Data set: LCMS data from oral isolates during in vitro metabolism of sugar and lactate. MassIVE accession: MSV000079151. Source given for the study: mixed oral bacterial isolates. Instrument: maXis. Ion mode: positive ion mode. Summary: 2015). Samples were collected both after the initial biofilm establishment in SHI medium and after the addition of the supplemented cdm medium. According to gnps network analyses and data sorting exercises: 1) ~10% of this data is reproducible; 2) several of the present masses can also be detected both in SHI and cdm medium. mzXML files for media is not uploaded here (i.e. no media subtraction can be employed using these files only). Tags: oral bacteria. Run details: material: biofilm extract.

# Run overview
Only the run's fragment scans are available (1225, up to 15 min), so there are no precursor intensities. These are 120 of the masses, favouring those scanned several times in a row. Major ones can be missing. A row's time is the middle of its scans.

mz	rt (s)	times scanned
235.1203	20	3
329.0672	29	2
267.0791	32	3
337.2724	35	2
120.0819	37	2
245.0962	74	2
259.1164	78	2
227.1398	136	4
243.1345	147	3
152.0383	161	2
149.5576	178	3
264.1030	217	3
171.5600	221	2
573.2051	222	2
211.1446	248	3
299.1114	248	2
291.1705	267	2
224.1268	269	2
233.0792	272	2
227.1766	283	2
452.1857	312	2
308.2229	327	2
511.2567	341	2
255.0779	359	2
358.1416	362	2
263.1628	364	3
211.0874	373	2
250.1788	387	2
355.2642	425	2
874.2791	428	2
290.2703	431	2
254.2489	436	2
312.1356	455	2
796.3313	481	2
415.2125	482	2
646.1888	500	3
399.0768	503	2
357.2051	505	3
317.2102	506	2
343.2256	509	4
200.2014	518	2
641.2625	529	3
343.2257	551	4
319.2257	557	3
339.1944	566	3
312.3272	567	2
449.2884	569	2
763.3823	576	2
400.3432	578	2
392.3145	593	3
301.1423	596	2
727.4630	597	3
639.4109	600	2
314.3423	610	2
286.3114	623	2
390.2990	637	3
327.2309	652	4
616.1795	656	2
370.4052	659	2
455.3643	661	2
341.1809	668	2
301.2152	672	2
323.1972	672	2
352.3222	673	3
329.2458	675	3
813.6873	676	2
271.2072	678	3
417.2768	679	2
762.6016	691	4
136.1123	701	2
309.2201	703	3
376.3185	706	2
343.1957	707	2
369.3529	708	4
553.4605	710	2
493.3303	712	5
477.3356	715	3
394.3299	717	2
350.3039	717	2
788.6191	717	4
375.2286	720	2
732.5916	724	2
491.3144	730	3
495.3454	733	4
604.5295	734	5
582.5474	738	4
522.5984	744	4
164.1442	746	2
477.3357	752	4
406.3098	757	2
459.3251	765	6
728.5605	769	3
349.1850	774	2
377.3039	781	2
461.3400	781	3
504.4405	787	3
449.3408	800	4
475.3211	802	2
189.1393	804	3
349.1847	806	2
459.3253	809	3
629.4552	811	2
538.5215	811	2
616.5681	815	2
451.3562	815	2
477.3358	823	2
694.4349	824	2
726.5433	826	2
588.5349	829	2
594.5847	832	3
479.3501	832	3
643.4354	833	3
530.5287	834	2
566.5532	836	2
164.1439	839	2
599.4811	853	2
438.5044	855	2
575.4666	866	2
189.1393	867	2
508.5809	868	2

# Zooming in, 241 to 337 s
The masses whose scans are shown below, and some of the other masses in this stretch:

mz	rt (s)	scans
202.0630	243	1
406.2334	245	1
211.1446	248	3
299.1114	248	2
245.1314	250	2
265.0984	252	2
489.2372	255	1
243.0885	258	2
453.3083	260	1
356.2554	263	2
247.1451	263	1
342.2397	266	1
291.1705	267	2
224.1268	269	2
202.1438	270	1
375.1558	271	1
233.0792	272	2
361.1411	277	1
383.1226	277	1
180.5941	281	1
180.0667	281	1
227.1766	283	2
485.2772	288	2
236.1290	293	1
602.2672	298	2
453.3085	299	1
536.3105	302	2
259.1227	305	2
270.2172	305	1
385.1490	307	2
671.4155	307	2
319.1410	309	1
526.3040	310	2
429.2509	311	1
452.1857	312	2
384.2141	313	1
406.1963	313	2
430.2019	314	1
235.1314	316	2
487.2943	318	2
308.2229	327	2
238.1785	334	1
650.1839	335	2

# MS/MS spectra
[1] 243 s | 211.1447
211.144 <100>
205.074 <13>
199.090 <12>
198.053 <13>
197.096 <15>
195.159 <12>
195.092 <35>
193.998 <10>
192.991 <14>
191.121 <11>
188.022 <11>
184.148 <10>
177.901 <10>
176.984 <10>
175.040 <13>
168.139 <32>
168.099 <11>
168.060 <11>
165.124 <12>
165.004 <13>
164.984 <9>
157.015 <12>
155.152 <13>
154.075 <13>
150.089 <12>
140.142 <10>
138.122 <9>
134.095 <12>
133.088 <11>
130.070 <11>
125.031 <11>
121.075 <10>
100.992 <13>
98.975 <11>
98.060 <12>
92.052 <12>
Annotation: Best ion formula, uncertain: C11H19N2O2+. A better scan would help confirm this. Much of the strong signal is not assigned to this ion.

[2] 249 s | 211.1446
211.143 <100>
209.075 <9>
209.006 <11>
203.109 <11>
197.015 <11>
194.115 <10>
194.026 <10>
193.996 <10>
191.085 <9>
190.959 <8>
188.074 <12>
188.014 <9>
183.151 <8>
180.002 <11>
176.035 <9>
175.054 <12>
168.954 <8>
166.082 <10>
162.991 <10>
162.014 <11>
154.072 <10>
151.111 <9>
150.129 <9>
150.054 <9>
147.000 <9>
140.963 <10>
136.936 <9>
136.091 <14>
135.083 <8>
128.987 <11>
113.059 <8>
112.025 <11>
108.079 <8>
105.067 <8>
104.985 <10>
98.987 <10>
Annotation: Best ion formula, uncertain: C11H19N2O2+. A better scan would help confirm this. Much of the strong signal is not assigned to this ion.

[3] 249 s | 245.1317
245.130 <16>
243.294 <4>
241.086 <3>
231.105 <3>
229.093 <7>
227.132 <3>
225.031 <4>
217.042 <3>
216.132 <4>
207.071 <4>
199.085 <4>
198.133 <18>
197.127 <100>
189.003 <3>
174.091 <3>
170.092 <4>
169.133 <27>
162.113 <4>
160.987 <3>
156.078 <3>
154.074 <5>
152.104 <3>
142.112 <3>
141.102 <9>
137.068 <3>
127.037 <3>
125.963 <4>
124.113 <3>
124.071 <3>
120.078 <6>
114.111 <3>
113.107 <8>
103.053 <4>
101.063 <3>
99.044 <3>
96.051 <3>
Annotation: Best ion formula, uncertain: C14H17N2O2+. A better scan would help confirm this.

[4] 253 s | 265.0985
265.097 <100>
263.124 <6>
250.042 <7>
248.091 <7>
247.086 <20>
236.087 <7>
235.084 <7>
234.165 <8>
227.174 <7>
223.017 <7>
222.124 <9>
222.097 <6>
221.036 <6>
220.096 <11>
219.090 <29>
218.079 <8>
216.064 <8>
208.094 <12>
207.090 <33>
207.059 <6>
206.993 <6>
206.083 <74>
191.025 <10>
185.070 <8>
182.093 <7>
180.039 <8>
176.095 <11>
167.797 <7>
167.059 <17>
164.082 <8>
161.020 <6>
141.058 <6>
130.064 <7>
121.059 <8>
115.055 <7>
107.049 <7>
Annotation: Best ion formula, uncertain: C16H13N2O2+.
Peaks:
265.097 = C16H13N2O2+ precursor
247.086 = C16H11N2O+ (loss of H2O)
235.084 = C15H11N2O+ (loss of CH2O)
219.090 = C15H11N2+ (loss of CH2O2)
207.090 = C14H11N2+ (loss of C2H2O2)
185.070 = C11H9N2O+ (loss of C5H4O)
167.059 = C11H7N2+ (loss of C5H6O2)
130.064 = C9H8N+ (loss of C7H5NO2)
115.055 = C9H7+ (loss of C7H6N2O2)
107.049 = C7H7O+ (loss of C9H6N2O)
Chance of each structure for C16H12N2O2 [M+H]+:
Perlolyrine, OCc1ccc(-c2nccc3c2[nH]c2ccccc23)o1, p=0.46
OCc1ccc(-c2nccc3[nH]c4ccccc4c23)o1, p=0.09
[2-(9H-pyrido[3,4-b]indol-1-yl)furan-3-yl]methanol, OCc1ccoc1-c1nccc2c1[nH]c1ccccc12, p=0.03
none of these, p=0.42

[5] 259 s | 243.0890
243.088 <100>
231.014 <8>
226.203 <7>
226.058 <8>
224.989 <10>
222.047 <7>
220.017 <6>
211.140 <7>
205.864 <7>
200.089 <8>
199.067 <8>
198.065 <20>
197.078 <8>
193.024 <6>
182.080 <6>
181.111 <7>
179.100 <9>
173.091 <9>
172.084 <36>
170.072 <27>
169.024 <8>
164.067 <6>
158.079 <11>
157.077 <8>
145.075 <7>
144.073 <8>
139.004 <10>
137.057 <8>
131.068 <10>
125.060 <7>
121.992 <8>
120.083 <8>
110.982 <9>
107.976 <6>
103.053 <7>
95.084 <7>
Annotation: Best ion formula, uncertain: C12H11N4O2+.

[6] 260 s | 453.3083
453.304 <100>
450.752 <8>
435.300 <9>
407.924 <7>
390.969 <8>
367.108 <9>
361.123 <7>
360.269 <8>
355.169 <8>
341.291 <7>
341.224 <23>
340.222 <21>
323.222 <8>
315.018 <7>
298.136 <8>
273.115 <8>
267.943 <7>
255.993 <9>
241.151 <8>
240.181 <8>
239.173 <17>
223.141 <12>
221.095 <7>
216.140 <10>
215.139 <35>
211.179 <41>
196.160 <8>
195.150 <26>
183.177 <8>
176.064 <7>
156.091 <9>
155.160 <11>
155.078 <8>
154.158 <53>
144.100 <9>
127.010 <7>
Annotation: Small ions: 154.158 C10H20N+. Formula candidates: C23H41N4O5+, score 0.26. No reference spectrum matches.

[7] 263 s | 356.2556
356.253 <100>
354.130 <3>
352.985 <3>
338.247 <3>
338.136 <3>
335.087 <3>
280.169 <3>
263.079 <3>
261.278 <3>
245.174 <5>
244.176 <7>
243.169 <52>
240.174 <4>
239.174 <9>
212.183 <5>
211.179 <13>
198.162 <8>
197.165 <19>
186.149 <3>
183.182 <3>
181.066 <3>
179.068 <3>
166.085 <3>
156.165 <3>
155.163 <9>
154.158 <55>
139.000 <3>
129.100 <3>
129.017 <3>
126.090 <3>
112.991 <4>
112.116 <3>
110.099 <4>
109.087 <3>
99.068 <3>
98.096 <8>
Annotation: Formula candidates: C18H34N3O4+, score 0.81. Top candidate: [M+H]+ of C18H33N3O4. Under C18H34N3O4+: peaks explained: 338.247 C18H32N3O3+, 243.169 C12H23N2O3+, 239.174 C13H23N2O2+, 211.179 C12H23N2O+, 197.165 C11H21N2O+, 186.149 C10H20NO2+, 181.066 C13H9O+, 166.085 C9H12NO2+, 154.158 C10H20N+, 129.100 C6H13N2O+, 126.090 C7H12NO+, 98.096 C6H12N+. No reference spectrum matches.

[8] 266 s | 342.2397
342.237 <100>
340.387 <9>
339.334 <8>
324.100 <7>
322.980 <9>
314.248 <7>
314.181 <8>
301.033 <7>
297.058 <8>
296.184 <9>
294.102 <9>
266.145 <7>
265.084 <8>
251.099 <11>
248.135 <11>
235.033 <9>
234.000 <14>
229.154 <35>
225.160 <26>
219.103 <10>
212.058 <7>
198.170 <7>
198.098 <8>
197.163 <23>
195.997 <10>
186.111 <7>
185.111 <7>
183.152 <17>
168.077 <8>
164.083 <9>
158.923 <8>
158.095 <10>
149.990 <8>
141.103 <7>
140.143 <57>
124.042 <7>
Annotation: Small ions: 140.143 C9H18N+. Formula candidates: C17H32N3O4+, score 0.09. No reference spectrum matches.

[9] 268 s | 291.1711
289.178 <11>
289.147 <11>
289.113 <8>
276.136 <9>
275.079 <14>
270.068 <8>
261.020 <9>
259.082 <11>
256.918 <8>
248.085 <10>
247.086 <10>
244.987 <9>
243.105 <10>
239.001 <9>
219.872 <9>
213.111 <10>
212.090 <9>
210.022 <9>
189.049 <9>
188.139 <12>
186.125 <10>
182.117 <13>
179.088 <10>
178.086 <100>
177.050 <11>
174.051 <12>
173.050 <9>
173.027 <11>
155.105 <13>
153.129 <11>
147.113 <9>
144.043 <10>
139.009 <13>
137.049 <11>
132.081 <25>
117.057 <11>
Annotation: Small ions: 153.129 C10H17O+. Formula candidates: C16H23N2O3+, score 0.18. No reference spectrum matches.

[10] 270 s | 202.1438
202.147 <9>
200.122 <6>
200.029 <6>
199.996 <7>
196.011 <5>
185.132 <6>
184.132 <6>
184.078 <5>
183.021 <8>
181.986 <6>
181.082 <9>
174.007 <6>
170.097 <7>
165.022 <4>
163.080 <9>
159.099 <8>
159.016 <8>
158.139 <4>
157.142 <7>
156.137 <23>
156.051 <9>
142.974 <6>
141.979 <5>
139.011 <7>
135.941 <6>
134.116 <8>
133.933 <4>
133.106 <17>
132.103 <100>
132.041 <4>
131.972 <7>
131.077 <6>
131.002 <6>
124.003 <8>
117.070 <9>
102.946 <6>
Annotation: C10H20NO3+; most likely C10H19NO3 as [M+H]+. No structure assigned.
Peaks:
184.132 = C10H18NO2+ (loss of H2O)
156.137 = C9H18NO+ (loss of CH2O2)
134.116 = C6H16NO2+ (loss of C4H4O)
132.103 = C6H14NO2+ (loss of C4H6O)
117.070 = C9H9+

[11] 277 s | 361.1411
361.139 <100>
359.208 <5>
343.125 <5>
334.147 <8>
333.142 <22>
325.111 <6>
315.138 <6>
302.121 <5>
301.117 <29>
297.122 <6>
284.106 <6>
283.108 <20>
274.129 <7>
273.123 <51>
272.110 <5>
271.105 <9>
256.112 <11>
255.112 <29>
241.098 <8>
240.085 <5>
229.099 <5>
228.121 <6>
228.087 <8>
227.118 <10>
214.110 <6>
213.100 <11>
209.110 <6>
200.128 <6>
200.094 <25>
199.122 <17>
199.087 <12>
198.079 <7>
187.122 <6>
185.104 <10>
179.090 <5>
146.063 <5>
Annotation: C18H21N2O6+; most likely C18H20N2O6 as [M+H]+. No structure assigned.
Peaks:
361.139 = C18H21N2O6+ precursor
343.125 = C18H19N2O5+ (loss of H2O)
333.142 = C17H21N2O5+ (loss of CO)
301.117 = C16H17N2O4+ (loss of C2H4O2)
297.122 = C17H17N2O3+ (loss of CH2O2 + H2O)
283.108 = C16H15N2O3+ (loss of C2H6O3)
273.123 = C15H17N2O3+ (loss of C3H4O3)
272.110 = C12H18NO6+ (loss of C6H3N)
271.105 = C15H15N2O3+ (loss of C3H6O3)
255.112 = C15H15N2O2+ (loss of C3H6O4)
241.098 = C14H13N2O2+ (loss of C4H8O4)
240.085 = C11H14NO5+ (loss of C7H7NO)
229.099 = C13H13N2O2+ (loss of C5H8O4)
228.087 = C10H14NO5+ (loss of C8H7NO)
227.118 = C14H15N2O+ (loss of C4H6O5)
199.122 = C13H15N2+ (loss of C5H6O6)
199.087 = C12H11N2O+ (loss of C6H10O5)
187.122 = C12H15N2+ (loss of C6H6O6)
179.090 = C7H15O5+ (loss of C11H6N2O)
Chance of each structure for C18H20N2O6 [M+H]+:
CC1=C(CCC(=O)O)C(=Cc2[nH]c(C=O)c(C)c2CCC(=O)O)NC1=O (in silico), p=0.09
Cc1c(-c2[nH]c(C=O)c(CCC(=O)O)c2C)[nH]c(C=O)c1CCC(=O)O (in silico), p=0.03
Cc1c(C=O)[nH]c(-c2[nH]c(C=O)c(C)c2CCC(=O)O)c1CCC(=O)O (in silico), p=0.03
none of these, p=0.85

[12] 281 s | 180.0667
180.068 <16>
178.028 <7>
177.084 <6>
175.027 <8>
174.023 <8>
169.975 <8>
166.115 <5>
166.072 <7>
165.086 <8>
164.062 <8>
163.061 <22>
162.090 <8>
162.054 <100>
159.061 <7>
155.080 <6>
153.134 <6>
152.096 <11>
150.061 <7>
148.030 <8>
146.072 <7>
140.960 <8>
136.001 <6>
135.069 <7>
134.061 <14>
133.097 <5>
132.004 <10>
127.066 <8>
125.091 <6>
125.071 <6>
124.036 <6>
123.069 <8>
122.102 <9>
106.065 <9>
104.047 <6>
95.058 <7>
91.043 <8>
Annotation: C9H10NO3+; most likely C9H9NO3 as [M+H]+. No structure assigned.
Peaks:
162.054 = C9H8NO2+ (loss of H2O)
134.061 = C8H8NO+ (loss of CH2O2)
106.065 = C7H8N+ (loss of C2H2O3)
104.047 = C7H6N+ (loss of C2H4O3)
Chance of each structure for C9H9NO3 [M+H]+:
Adrenochrome, CN1CC(O)C2=CC(=O)C(=O)C=C21, p=0.23
none of these, p=0.77

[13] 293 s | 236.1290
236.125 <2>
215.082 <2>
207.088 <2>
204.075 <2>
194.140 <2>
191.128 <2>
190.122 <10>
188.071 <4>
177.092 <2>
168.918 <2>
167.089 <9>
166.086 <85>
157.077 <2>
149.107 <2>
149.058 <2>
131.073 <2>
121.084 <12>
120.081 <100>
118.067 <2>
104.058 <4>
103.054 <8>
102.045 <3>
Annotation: Putatively Phe-C4:0 (C13H17NO3, [M+H]+): CCCC(=O)NC(Cc1ccccc1)C(=O)O Regioisomers cannot be ruled out by MS2.
Peaks:
236.125 = C13H18NO3+ precursor
190.122 = C12H16NO+ (loss of CH2O2)
166.086 = C9H12NO2+ (loss of C4H6O)
149.058 = C9H9O2+ (loss of C4H9NO)
120.081 = C8H10N+ phenylalanine immonium
103.054 = C8H7+ (loss of C5H11NO3)

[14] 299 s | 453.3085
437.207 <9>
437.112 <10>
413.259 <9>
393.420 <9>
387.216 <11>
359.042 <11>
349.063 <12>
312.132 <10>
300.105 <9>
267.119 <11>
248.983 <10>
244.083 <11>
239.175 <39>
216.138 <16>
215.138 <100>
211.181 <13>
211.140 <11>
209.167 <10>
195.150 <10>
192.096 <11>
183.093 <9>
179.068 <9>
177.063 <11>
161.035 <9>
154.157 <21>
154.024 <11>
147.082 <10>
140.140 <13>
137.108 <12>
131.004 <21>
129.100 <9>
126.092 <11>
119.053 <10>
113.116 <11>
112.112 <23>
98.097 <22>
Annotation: Small ions: 137.108 C8H13N2+, 112.112 C7H14N+, 98.097 C6H12N+. No formula scored well. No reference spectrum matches.

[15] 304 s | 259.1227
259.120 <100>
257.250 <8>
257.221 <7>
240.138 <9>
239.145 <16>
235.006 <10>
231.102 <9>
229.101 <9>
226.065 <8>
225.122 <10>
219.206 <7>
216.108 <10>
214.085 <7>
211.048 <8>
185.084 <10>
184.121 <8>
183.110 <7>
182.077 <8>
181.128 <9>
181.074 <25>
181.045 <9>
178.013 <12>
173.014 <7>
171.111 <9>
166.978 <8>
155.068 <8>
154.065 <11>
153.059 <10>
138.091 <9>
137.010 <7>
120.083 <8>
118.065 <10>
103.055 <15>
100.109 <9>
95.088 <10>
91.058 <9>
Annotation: Losses from the precursor: C6H6 to 181.074. No formula scored well. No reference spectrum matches.

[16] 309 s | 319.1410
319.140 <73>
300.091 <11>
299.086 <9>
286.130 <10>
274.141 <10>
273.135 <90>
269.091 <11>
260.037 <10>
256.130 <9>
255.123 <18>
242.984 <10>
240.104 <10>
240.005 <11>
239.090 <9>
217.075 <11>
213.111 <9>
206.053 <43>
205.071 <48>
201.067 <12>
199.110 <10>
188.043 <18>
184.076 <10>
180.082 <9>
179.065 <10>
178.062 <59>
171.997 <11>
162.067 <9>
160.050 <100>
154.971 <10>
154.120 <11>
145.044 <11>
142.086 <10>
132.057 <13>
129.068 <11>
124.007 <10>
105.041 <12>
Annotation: Losses from the precursor: CH2O2 to 273.135, CH2O2 + H2O to 255.123. Formula candidates: C15H19N4O4+, score 0.39. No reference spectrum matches.

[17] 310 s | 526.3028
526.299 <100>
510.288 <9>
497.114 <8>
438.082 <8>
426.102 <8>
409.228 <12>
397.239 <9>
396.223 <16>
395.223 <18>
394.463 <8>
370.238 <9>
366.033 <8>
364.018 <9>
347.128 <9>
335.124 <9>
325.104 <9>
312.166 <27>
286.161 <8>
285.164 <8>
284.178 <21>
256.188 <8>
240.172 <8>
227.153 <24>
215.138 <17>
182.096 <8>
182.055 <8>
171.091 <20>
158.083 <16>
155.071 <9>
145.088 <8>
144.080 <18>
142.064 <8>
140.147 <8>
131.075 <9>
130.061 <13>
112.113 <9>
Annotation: Small ions: 112.113 C7H14N+. No formula scored well. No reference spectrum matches.

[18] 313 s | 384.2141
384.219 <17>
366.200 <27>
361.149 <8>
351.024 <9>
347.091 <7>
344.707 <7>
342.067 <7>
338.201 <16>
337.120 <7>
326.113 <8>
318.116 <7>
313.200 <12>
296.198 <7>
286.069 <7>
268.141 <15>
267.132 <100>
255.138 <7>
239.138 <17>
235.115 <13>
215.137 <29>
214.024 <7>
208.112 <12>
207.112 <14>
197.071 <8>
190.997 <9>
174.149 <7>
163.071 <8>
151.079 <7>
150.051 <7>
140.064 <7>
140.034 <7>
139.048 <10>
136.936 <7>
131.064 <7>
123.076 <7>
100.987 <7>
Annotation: Losses from the precursor: H2O to 366.200. Formula candidates: C18H30N3O6+, score 0.53. Top candidate: [M+H]+ of C18H29N3O6. Under C18H30N3O6+: fragment formulas: 366.200 C18H28N3O5+, 313.200 C17H29O5+, 296.198 C15H26N3O3+, 267.132 C13H19N2O4+, 255.138 C17H19O2+, 239.138 C12H19N2O3+, 235.115 C10H19O6+, 215.137 C10H19N2O3+, 208.112 C15H14N+, 207.112 C11H15N2O2+, 197.071 C12H9N2O+, 174.149 C9H20NO2+, 163.071 C5H11N2O4+, 150.051 C3H8N3O4+, 140.034 C6H6NO3+, 139.048 C6H7N2O2+, 123.076 C3H11N2O3+, 100.987 C3HO4+. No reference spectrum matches.

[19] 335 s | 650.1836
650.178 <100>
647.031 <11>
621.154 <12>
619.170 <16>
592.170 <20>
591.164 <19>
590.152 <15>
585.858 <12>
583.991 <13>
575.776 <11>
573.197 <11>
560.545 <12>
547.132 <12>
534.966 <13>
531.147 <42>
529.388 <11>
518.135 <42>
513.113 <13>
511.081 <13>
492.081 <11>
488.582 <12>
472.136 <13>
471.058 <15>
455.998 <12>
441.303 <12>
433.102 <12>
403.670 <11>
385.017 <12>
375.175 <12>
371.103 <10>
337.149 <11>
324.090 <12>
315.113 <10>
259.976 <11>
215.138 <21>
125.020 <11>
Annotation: Losses from the precursor: C5H8O4 to 518.135. No formula scored well. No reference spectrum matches.

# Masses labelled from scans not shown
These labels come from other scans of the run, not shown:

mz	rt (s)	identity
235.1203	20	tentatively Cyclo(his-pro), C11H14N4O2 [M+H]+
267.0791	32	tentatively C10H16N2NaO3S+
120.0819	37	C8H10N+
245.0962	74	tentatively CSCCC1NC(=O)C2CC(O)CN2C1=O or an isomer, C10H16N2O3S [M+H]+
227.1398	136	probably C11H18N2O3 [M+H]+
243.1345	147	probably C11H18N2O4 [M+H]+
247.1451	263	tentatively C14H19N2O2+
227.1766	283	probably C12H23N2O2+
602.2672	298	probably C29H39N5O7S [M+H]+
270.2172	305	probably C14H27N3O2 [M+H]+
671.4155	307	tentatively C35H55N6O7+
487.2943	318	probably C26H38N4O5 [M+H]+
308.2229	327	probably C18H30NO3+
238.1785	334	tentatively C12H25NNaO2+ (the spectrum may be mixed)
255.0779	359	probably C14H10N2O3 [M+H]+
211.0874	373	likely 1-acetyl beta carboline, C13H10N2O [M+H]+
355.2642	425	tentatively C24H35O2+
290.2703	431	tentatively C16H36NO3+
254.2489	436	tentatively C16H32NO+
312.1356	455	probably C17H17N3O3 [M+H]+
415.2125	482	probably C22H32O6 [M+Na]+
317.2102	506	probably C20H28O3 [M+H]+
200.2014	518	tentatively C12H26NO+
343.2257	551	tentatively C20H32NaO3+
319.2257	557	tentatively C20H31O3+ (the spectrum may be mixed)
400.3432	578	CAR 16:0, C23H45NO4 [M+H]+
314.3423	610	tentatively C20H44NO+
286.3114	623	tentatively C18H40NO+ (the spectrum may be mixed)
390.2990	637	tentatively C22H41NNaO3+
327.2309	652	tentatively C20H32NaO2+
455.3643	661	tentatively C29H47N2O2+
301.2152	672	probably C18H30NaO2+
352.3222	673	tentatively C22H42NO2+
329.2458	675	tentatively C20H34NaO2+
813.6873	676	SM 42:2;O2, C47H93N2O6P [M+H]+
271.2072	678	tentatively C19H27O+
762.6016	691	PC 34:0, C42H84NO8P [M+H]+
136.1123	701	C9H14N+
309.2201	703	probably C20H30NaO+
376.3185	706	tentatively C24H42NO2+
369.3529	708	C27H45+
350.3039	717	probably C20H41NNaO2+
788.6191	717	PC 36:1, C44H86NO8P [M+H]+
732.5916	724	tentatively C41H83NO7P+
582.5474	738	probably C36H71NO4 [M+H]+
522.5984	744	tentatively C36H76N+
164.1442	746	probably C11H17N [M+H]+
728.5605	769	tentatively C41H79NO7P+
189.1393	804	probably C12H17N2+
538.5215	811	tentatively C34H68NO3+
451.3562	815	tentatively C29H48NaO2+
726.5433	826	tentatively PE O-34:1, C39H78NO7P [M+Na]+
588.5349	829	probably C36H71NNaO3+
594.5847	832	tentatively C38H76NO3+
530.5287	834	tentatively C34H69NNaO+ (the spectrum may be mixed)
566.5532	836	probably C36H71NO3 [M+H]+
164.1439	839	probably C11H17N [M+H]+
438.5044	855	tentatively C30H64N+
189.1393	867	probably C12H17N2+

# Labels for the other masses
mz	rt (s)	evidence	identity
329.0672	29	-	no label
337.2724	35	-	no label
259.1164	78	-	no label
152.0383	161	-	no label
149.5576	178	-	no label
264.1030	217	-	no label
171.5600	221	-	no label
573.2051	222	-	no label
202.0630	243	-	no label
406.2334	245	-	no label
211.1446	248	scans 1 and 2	tentatively C11H19N2O2+ (the spectrum may be mixed)
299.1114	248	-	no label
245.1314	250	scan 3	tentatively C14H17N2O2+
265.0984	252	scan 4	tentatively C16H13N2O2+
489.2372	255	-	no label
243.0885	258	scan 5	tentatively C12H11N4O2+
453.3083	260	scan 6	no label
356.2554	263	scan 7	no label
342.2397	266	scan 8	no label
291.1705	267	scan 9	no label
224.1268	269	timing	probably [M+Na]+ of the molecule that gives 202.1438 (C10H19NO3)
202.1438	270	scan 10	probably C10H19NO3 [M+H]+
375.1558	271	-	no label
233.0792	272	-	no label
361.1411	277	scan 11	probably C18H20N2O6 [M+H]+
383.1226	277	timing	probably [M+Na]+ of the molecule that gives 361.1411 (C18H20N2O6)
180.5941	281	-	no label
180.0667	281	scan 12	probably C9H9NO3 [M+H]+
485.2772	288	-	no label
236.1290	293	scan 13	putatively Phe-C4:0, C13H17NO3 [M+H]+
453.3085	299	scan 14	no label
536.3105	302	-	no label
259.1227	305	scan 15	no label
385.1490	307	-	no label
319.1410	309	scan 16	no label
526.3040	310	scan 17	no label
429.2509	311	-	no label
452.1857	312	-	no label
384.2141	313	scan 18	no label
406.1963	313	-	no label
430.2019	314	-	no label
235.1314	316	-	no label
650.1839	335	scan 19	no label
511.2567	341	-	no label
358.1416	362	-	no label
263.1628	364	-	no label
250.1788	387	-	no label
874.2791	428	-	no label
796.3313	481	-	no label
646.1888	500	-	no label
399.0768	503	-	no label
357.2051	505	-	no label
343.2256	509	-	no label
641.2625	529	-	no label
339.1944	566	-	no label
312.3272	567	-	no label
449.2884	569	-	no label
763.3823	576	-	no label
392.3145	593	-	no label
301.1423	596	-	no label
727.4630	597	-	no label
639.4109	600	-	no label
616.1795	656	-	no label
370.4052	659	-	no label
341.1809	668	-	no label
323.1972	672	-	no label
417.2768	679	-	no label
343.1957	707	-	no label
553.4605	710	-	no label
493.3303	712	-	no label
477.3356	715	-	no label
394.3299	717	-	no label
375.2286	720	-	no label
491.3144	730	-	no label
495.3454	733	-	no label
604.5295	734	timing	probably [M+Na]+ of the molecule that gives 582.5474 (C36H71NO4)
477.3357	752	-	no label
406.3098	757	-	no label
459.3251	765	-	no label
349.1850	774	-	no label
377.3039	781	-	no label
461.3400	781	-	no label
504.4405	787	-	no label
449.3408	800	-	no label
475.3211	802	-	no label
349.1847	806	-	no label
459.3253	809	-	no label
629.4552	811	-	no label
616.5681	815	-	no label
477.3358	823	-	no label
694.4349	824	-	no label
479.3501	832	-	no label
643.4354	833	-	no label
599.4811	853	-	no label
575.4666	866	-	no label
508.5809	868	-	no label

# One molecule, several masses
- At 270 s, 2 masses probably come from one molecule, C10H19NO3: 202.1438 [M+H]+ and 224.1268 [M+Na]+.
- At 277 s, 2 masses probably come from one molecule, C18H20N2O6: 361.1411 [M+H]+ and 383.1226 [M+Na]+.
- At 738 s, 2 masses probably come from one molecule, C36H71NO4: 582.5474 [M+H]+ and 604.5295 [M+Na]+.